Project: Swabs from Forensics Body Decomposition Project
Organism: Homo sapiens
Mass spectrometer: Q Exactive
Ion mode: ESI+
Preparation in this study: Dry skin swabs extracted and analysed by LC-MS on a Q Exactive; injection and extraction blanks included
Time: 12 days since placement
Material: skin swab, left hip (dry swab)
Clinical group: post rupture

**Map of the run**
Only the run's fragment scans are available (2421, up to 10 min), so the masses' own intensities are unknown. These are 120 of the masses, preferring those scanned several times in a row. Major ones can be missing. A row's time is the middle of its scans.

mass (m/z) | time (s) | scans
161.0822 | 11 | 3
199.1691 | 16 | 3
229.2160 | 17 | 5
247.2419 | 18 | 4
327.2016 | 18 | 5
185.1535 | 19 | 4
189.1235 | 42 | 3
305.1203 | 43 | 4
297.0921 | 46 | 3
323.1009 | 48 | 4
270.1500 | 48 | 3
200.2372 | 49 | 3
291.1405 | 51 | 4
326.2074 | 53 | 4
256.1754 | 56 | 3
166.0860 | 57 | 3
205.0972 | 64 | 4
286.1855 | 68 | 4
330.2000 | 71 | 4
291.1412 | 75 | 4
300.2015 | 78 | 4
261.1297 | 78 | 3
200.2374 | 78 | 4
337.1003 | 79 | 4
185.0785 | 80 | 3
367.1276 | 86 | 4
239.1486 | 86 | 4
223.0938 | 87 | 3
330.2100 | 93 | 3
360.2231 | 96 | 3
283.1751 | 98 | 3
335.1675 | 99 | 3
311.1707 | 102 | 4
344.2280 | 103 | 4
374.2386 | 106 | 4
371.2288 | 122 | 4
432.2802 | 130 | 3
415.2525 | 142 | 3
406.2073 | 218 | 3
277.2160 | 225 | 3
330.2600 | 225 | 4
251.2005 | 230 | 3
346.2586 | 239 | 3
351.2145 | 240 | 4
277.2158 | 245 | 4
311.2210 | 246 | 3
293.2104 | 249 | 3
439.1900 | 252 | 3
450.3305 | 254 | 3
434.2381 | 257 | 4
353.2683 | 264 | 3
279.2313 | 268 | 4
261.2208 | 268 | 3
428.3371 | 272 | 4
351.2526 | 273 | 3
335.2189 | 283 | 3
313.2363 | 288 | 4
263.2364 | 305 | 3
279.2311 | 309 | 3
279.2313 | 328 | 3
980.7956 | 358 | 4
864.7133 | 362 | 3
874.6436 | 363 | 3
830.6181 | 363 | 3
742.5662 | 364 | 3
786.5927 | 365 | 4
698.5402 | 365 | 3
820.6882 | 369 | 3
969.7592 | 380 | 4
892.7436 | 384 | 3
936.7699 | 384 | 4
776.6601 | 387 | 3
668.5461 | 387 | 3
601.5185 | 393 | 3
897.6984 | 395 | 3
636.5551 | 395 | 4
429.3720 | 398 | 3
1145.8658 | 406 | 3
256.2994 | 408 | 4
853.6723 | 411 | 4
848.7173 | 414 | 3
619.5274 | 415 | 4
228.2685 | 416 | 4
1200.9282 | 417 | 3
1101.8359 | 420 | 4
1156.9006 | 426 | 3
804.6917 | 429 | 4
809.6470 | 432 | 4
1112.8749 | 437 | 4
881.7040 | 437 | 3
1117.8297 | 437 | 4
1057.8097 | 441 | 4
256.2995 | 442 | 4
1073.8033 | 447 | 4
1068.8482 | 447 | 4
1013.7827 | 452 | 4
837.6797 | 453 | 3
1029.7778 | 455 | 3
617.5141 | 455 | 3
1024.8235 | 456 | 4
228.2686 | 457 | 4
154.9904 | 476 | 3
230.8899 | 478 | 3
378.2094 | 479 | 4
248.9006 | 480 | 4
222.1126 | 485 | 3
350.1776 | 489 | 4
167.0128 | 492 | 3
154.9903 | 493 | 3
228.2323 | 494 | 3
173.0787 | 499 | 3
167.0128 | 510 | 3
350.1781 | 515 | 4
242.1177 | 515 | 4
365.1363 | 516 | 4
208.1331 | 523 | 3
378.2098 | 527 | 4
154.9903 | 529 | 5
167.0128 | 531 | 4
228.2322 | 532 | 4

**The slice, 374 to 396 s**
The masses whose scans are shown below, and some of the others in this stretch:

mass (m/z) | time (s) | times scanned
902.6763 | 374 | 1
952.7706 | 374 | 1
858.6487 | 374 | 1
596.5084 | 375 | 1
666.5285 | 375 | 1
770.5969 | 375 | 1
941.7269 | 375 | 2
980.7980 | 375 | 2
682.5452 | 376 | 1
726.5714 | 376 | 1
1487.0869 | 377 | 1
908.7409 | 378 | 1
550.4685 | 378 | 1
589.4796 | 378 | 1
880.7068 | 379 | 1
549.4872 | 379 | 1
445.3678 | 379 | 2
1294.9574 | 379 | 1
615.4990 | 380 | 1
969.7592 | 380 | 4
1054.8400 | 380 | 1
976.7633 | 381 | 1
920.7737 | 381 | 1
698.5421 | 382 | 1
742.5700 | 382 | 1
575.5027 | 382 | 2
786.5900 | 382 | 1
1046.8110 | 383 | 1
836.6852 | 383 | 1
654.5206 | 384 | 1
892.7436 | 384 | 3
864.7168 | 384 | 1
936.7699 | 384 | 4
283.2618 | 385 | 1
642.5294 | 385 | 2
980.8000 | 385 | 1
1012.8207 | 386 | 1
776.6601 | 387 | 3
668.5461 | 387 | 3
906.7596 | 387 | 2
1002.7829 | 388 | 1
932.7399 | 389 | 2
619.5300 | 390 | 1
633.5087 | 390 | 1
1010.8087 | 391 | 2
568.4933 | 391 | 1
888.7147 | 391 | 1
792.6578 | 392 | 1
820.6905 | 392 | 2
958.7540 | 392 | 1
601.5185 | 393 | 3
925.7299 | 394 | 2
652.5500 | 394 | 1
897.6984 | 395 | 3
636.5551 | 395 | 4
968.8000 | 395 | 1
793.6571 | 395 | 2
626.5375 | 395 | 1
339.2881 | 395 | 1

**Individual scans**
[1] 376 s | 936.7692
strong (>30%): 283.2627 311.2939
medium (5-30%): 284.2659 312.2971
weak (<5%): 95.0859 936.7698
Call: Likely CCCCCCCCCCCCCCCCCC(=O)OCCOCCOCCOCCOCCOCCOCCOCCOCCOC(=O)CCCCCCCCCCCCCCC or a close isomer (C52H102O12, [M+NH4]+). Likely class: Glycerolipids.
Fragment ions: 936.7698: precursor; 311.2939: C20H39O2+; 283.2627: C18H35O2+

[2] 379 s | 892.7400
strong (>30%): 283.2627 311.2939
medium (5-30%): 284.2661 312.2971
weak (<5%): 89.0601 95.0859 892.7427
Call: Likely CCCCCCCCCCCCCCCCCC(=O)OCCOCCOCCOCCOCCOCCOCCOCCOC(=O)CCCCCCCCCCCCCCC or a close isomer (C50H98O11, [M+NH4]+). Likely class: Glycerolipids.
Fragment ions: 892.7427: precursor; 311.2939: C20H39O2+; 283.2627: C18H35O2+

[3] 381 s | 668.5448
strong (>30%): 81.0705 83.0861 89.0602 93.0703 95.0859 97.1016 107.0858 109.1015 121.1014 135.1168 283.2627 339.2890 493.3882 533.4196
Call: Tentative composition C39H74NO7+.
Fragment ions: 493.3882: C30H53O5+; 339.2890: C21H39O3+; 283.2627: C18H35O2+; 135.1168: C10H15+; 109.1015: C8H13+; 107.0858: C8H11+; 97.1016: C7H13+; 95.0859: C7H11+; 93.0703: C7H9+; 83.0861: C6H11+; 81.0705: C6H9+

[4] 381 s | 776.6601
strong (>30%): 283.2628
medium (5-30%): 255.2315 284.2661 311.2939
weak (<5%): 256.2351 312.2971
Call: Tentative composition C44H90NO9+.
Candidates for C44H86O9 [M+NH4]+, with the chance of each: CCCCCCCCCCCCCCCC(=O)OCCOCCOCCOCCOCCOCCOC(=O)CCCCCCCCCCCCCCC, p=0.45; something else, p=0.55
Fragment ions: 311.2939: C20H39O2+; 283.2628: C18H35O2+; 255.2315: C16H31O2+

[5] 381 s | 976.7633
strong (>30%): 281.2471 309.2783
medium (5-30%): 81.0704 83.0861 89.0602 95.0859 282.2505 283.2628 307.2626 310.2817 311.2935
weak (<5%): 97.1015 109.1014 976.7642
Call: Small ions: 95.0859 C7H11+, 89.0602 C4H9O2+, 83.0861 C6H11+, 81.0704 C6H9+. Formula: undetermined. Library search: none.

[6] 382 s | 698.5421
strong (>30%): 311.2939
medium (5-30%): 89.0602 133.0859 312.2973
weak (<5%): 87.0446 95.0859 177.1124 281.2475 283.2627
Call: Likely CCCCCCCCCCCCCCCCCC(=O)OCCOCCOCCOCCOCCOCCOCCOCCOCCO or a close isomer (C36H72O11, [M+NH4]+). Likely class: Fatty Acyls.
Fragment ions: 311.2939: C20H39O2+; 89.0602: C4H9O2+

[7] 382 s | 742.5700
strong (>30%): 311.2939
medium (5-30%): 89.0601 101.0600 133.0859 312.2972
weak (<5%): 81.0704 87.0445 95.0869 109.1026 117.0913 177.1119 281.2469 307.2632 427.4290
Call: [M+NH4]+ of C38H76O12; a weak lead is CCCCCCCCCCCCCCCCCC(=O)OCCOCCOCCOCCOCCOCCOCCOCCOCCOCCO or something close to it. Likely class: Fatty Acyls.
Fragment ions: 311.2939: C20H39O2+; 117.0913: C6H13O2+; 101.0600: C5H9O2+; 89.0601: C4H9O2+

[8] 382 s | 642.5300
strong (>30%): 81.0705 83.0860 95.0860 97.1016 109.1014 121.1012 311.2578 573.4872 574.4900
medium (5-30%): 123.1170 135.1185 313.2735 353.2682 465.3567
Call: Tentative composition C37H72NO7+.
Fragment ions: 353.2682: C21H37O4+; 313.2735: C19H37O3+; 311.2578: C19H35O3+; 123.1170: C9H15+; 109.1014: C8H13+; 97.1016: C7H13+; 95.0860: C7H11+; 83.0860: C6H11+; 81.0705: C6H9+

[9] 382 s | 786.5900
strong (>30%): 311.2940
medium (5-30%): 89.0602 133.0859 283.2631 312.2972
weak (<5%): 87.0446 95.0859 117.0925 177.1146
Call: [M+NH4]+ of C40H80O13; a weak lead is CCCCCCCCCCCCCCCCCC(=O)OCCOCCOCCOCCOCCOCCOCCOCCOCCOCCOCCO or something close to it. Likely class: Fatty Acyls.
Fragment ions: 311.2940: C20H39O2+; 283.2631: C18H35O2+; 89.0602: C4H9O2+

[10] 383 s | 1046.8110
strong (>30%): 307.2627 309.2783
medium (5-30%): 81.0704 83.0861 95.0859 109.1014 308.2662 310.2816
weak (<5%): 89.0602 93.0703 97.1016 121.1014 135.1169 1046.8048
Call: Small ions: 109.1014 C8H13+, 95.0859 C7H11+, 83.0861 C6H11+, 81.0704 C6H9+. Formula: undetermined. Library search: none.

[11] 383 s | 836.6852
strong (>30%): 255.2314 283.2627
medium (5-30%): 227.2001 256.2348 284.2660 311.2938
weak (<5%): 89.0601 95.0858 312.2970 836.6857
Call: [M+NH4]+ of C46H90O11; a weak lead is CCCCCCCCCCCCCCCCCC(=O)OCCOCCOCCOCCOCCOCCOCCOCCOC(=O)CCCCCCCCCCC or something close to it.
Fragment ions: 836.6857: precursor; 311.2938: C20H39O2+; 283.2627: C18H35O2+; 255.2314: C16H31O2+; 227.2001: C14H27O2+

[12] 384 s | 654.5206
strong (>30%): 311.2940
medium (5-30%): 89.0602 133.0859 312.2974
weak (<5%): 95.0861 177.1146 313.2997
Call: Small ions: 89.0602 C4H9O2+. Formula candidates: C38H73NO5P+ 0.20. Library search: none.

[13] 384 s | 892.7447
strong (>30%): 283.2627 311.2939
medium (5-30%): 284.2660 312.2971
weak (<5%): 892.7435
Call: Likely CCCCCCCCCCCCCCCCCC(=O)OCCOCCOCCOCCOCCOCCOCCOCCOC(=O)CCCCCCCCCCCCCCC or a close isomer (C50H98O11, [M+NH4]+). Likely class: Glycerolipids.
Fragment ions: 892.7435: precursor; 311.2939: C20H39O2+; 283.2627: C18H35O2+

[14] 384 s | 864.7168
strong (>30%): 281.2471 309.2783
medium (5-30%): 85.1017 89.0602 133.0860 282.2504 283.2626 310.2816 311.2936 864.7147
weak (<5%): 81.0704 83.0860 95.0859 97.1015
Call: Small ions: 89.0602 C4H9O2+, 85.1017 C6H13+. Formula: undetermined. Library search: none.

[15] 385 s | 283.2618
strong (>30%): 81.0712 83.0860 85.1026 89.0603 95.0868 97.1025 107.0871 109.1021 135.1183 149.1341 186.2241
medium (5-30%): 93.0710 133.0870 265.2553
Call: Small ions: 89.0603 C4H9O2+, 83.0860 C6H11+. Formula: undetermined. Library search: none.

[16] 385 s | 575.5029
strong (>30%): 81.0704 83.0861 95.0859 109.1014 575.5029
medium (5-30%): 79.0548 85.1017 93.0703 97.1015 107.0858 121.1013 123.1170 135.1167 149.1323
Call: Tentative composition C37H67O4+. The call may need more than this one scan.
Fragment ions: 575.5029: precursor; 149.1323: C11H17+; 135.1167: C10H15+; 123.1170: C9H15+; 109.1014: C8H13+; 107.0858: C8H11+; 97.1015: C7H13+; 95.0859: C7H11+; 93.0703: C7H9+; 85.1017: C6H13+; 83.0861: C6H11+; 81.0704: C6H9+; 79.0548: C6H7+

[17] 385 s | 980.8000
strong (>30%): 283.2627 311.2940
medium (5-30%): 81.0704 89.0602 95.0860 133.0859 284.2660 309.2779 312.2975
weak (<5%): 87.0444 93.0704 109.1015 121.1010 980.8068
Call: [M+NH4]+ of C54H106O13; a weak lead is CCCCCCCCCCCCCCCCCC(=O)OCCOCCOCCOCCOCCOCCOCCOCCOCCOCCOC(=O)CCCCCCCCCCCCCCC or something close to it. Likely class: Glycerolipids.
Fragment ions: 980.8068: precursor; 311.2940: C20H39O2+; 309.2779: C20H37O2+; 283.2627: C18H35O2+; 109.1015: C8H13+; 95.0860: C7H11+; 87.0444: C4H7O2+; 81.0704: C6H9+

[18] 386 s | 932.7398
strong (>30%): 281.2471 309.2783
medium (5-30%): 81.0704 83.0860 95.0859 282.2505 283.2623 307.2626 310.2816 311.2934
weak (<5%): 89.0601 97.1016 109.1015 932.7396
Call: Small ions: 95.0859 C7H11+, 83.0860 C6H11+, 81.0704 C6H9+. Formula: undetermined. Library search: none.

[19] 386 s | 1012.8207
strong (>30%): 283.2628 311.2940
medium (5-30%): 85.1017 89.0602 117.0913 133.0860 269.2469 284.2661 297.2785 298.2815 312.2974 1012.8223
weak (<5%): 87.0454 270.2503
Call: Small ions: 117.0913 C6H13O2+, 89.0602 C4H9O2+, 85.1017 C6H13+. Formula: undetermined. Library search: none.

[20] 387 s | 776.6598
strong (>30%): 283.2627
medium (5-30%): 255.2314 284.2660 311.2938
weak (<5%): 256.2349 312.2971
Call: Tentative composition C44H90NO9+.
Candidates for C44H86O9 [M+NH4]+, with the chance of each: CCCCCCCCCCCCCCCC(=O)OCCOCCOCCOCCOCCOCCOC(=O)CCCCCCCCCCCCCCC, p=0.45; something else, p=0.55
Fragment ions: 311.2938: C20H39O2+; 283.2627: C18H35O2+; 255.2314: C16H31O2+

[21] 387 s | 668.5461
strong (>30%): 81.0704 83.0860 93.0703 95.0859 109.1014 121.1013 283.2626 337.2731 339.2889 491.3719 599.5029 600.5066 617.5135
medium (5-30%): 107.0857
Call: Tentative composition C39H74NO7+.
Fragment ions: 339.2889: C21H39O3+; 337.2731: C21H37O3+; 283.2626: C18H35O2+; 109.1014: C8H13+; 107.0857: C8H11+; 95.0859: C7H11+; 93.0703: C7H9+; 83.0860: C6H11+; 81.0704: C6H9+

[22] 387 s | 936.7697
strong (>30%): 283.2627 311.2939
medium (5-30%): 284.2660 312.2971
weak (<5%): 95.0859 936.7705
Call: Likely CCCCCCCCCCCCCCCCCC(=O)OCCOCCOCCOCCOCCOCCOCCOCCOCCOC(=O)CCCCCCCCCCCCCCC or a close isomer (C52H102O12, [M+NH4]+). Likely class: Glycerolipids.
Fragment ions: 936.7705: precursor; 311.2939: C20H39O2+; 283.2627: C18H35O2+

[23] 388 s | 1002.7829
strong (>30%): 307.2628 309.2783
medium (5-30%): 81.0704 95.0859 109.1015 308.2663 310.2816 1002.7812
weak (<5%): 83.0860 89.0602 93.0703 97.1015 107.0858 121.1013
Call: Tentative composition C54H109NNaO13+. Another ion of the same compound would help confirm this.
Fragment ions: 1002.7812: precursor; 109.1015: C8H13+; 95.0859: C7H11+; 93.0703: C7H9+; 83.0860: C6H11+; 81.0704: C6H9+

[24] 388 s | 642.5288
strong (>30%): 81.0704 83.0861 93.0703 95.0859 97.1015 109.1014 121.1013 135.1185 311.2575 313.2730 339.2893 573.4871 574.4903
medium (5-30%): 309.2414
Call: Tentative composition C37H72NO7+.
Fragment ions: 339.2893: C21H39O3+; 313.2730: C19H37O3+; 311.2575: C19H35O3+; 309.2414: C19H33O3+; 109.1014: C8H13+; 97.1015: C7H13+; 95.0859: C7H11+; 93.0703: C7H9+; 83.0861: C6H11+; 81.0704: C6H9+

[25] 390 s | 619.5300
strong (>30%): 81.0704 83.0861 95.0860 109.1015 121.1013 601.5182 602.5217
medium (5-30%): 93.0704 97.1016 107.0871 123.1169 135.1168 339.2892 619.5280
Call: Likely formula C39H70O5 ([M+H]+, ion C39H71O5+).
Fragment ions: 619.5280: precursor; 601.5182: C39H69O4+ loss of H2O; 339.2892: C21H39O3+; 135.1168: C10H15+; 123.1169: C9H15+; 109.1015: C8H13+; 97.1016: C7H13+; 95.0860: C7H11+; 93.0704: C7H9+; 83.0861: C6H11+; 81.0704: C6H9+

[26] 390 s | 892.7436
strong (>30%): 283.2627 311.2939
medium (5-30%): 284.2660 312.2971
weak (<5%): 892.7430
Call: Likely CCCCCCCCCCCCCCCCCC(=O)OCCOCCOCCOCCOCCOCCOCCOCCOC(=O)CCCCCCCCCCCCCCC or a close isomer (C50H98O11, [M+NH4]+). Likely class: Glycerolipids.
Fragment ions: 892.7430: precursor; 311.2939: C20H39O2+; 283.2627: C18H35O2+

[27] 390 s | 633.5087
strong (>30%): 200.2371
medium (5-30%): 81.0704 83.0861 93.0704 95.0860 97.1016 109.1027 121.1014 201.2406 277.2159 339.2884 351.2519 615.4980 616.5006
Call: Ion formula C39H69O6+; adduct and structure open. Some main peaks are unassigned, so the spectrum may be mixed.

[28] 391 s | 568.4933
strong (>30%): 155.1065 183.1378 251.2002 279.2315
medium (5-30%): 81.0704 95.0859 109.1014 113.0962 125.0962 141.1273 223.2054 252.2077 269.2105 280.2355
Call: Tentative composition C34H66NO5+.
Fragment ions: 279.2315: C18H31O2+; 269.2105: C16H29O3+; 251.2002: C16H27O2+; 223.2054: C15H27O+; 183.1378: C11H19O2+; 155.1065: C9H15O2+; 141.1273: C9H17O+; 125.0962: C8H13O+; 113.0962: C7H13O+; 109.1014: C8H13+; 95.0859: C7H11+; 81.0704: C6H9+

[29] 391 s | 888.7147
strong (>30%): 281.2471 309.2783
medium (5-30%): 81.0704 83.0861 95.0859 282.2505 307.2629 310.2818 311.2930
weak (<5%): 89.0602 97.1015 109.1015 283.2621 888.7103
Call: Small ions: 95.0859 C7H11+, 83.0861 C6H11+, 81.0704 C6H9+. Formula: undetermined. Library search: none.

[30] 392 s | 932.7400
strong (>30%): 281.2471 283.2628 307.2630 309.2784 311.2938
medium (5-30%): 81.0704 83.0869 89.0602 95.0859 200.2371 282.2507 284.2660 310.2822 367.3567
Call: Small ions: 95.0859 C7H11+, 89.0602 C4H9O2+, 81.0704 C6H9+. Formula: undetermined. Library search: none.

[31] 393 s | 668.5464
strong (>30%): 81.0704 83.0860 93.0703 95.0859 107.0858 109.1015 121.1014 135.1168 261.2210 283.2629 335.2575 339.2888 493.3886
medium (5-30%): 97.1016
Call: Tentative composition C39H74NO7+.
Fragment ions: 493.3886: C30H53O5+; 339.2888: C21H39O3+; 335.2575: C21H35O3+; 283.2629: C18H35O2+; 261.2210: C18H29O+; 135.1168: C10H15+; 109.1015: C8H13+; 107.0858: C8H11+; 97.1016: C7H13+; 95.0859: C7H11+; 93.0703: C7H9+; 83.0860: C6H11+; 81.0704: C6H9+

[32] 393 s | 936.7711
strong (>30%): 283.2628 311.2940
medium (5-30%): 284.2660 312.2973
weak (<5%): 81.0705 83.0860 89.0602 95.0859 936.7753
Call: Likely CCCCCCCCCCCCCCCCCC(=O)OCCOCCOCCOCCOCCOCCOCCOCCOCCOC(=O)CCCCCCCCCCCCCCC or a close isomer (C52H102O12, [M+NH4]+). Likely class: Glycerolipids.
Fragment ions: 936.7753: precursor; 311.2940: C20H39O2+; 283.2628: C18H35O2+

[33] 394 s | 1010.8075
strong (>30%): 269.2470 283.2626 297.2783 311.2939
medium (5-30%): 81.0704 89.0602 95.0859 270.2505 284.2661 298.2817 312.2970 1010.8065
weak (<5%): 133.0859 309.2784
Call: Small ions: 95.0859 C7H11+, 89.0602 C4H9O2+, 81.0704 C6H9+. Formula: undetermined. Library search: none.

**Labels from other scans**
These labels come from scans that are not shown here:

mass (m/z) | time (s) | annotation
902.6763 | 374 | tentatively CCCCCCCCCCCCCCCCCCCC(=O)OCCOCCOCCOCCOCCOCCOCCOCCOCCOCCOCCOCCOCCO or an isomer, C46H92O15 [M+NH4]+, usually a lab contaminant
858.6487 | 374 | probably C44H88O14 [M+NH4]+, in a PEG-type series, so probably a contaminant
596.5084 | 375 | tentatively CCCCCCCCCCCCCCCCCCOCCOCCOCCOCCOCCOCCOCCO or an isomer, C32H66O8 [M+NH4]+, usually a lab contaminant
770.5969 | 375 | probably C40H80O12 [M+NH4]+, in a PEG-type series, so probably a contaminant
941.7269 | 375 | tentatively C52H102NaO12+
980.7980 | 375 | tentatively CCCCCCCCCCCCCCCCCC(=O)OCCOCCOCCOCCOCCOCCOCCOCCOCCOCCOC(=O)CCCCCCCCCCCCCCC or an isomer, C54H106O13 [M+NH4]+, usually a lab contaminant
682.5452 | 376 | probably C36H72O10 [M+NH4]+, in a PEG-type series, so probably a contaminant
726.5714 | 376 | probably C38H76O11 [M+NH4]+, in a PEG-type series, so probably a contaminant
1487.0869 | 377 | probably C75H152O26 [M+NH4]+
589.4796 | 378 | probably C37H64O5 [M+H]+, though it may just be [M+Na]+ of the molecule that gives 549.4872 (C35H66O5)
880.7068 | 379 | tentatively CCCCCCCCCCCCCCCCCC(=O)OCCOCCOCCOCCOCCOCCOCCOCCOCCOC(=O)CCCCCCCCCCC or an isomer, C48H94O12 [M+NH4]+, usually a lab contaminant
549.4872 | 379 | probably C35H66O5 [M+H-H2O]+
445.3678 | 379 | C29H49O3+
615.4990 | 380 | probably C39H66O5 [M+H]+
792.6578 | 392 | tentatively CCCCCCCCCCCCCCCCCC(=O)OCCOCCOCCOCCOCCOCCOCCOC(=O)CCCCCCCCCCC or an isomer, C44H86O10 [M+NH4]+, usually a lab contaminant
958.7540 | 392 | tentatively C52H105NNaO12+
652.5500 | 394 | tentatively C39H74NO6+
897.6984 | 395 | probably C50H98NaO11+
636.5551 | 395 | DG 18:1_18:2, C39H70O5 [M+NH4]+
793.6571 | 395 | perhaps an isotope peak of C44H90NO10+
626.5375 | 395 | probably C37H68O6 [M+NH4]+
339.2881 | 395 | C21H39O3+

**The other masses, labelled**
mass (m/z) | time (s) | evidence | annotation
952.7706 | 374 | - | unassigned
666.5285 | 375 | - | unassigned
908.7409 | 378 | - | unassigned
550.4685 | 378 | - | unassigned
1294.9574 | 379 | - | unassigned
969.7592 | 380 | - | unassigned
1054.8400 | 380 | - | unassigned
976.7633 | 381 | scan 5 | unassigned
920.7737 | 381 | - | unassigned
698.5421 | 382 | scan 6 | likely CCCCCCCCCCCCCCCCCC(=O)OCCOCCOCCOCCOCCOCCOCCOCCOCCO or an isomer, C36H72O11 [M+NH4]+, usually a lab contaminant
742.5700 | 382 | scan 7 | tentatively CCCCCCCCCCCCCCCCCC(=O)OCCOCCOCCOCCOCCOCCOCCOCCOCCOCCO or an isomer, C38H76O12 [M+NH4]+, usually a lab contaminant
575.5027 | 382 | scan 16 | tentatively C37H67O4+
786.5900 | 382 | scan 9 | tentatively CCCCCCCCCCCCCCCCCC(=O)OCCOCCOCCOCCOCCOCCOCCOCCOCCOCCOCCO or an isomer, C40H80O13 [M+NH4]+, usually a lab contaminant
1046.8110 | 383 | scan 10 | unassigned
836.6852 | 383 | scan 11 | tentatively CCCCCCCCCCCCCCCCCC(=O)OCCOCCOCCOCCOCCOCCOCCOCCOC(=O)CCCCCCCCCCC or an isomer, C46H90O11 [M+NH4]+, usually a lab contaminant
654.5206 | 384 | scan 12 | unassigned
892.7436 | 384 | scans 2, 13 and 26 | likely CCCCCCCCCCCCCCCCCC(=O)OCCOCCOCCOCCOCCOCCOCCOCCOC(=O)CCCCCCCCCCCCCCC or an isomer, C50H98O11 [M+NH4]+, usually a lab contaminant
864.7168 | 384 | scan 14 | unassigned
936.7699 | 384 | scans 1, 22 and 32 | likely CCCCCCCCCCCCCCCCCC(=O)OCCOCCOCCOCCOCCOCCOCCOCCOCCOC(=O)CCCCCCCCCCCCCCC or an isomer, C52H102O12 [M+NH4]+, usually a lab contaminant
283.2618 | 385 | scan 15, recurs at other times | unassigned (perhaps background, or a peak's tail)
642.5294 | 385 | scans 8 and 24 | tentatively C37H72NO7+
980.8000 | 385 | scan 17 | tentatively CCCCCCCCCCCCCCCCCC(=O)OCCOCCOCCOCCOCCOCCOCCOCCOCCOCCOC(=O)CCCCCCCCCCCCCCC or an isomer, C54H106O13 [M+NH4]+, usually a lab contaminant
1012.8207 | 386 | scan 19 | unassigned
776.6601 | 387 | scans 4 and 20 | tentatively C44H90NO9+
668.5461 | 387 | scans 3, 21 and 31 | tentatively C39H74NO7+
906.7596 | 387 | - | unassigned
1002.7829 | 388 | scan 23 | tentatively C54H109NNaO13+
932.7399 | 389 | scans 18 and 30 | unassigned
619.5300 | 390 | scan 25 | probably C39H70O5 [M+H]+
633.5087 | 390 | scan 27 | probably C39H69O6+ (the spectrum may be mixed)
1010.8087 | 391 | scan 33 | unassigned
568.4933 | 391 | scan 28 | tentatively C34H66NO5+
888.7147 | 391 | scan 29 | unassigned
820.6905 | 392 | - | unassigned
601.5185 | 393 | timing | probably [M+H-H2O]+ of the molecule that gives 636.5551 (DG 18:1_18:2)
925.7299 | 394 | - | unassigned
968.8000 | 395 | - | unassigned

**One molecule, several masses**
- At 395 s, 2 masses probably come from one molecule, DG 18:1_18:2 (C39H70O5): 636.5551 [M+NH4]+ and 601.5185 [M+H-H2O]+.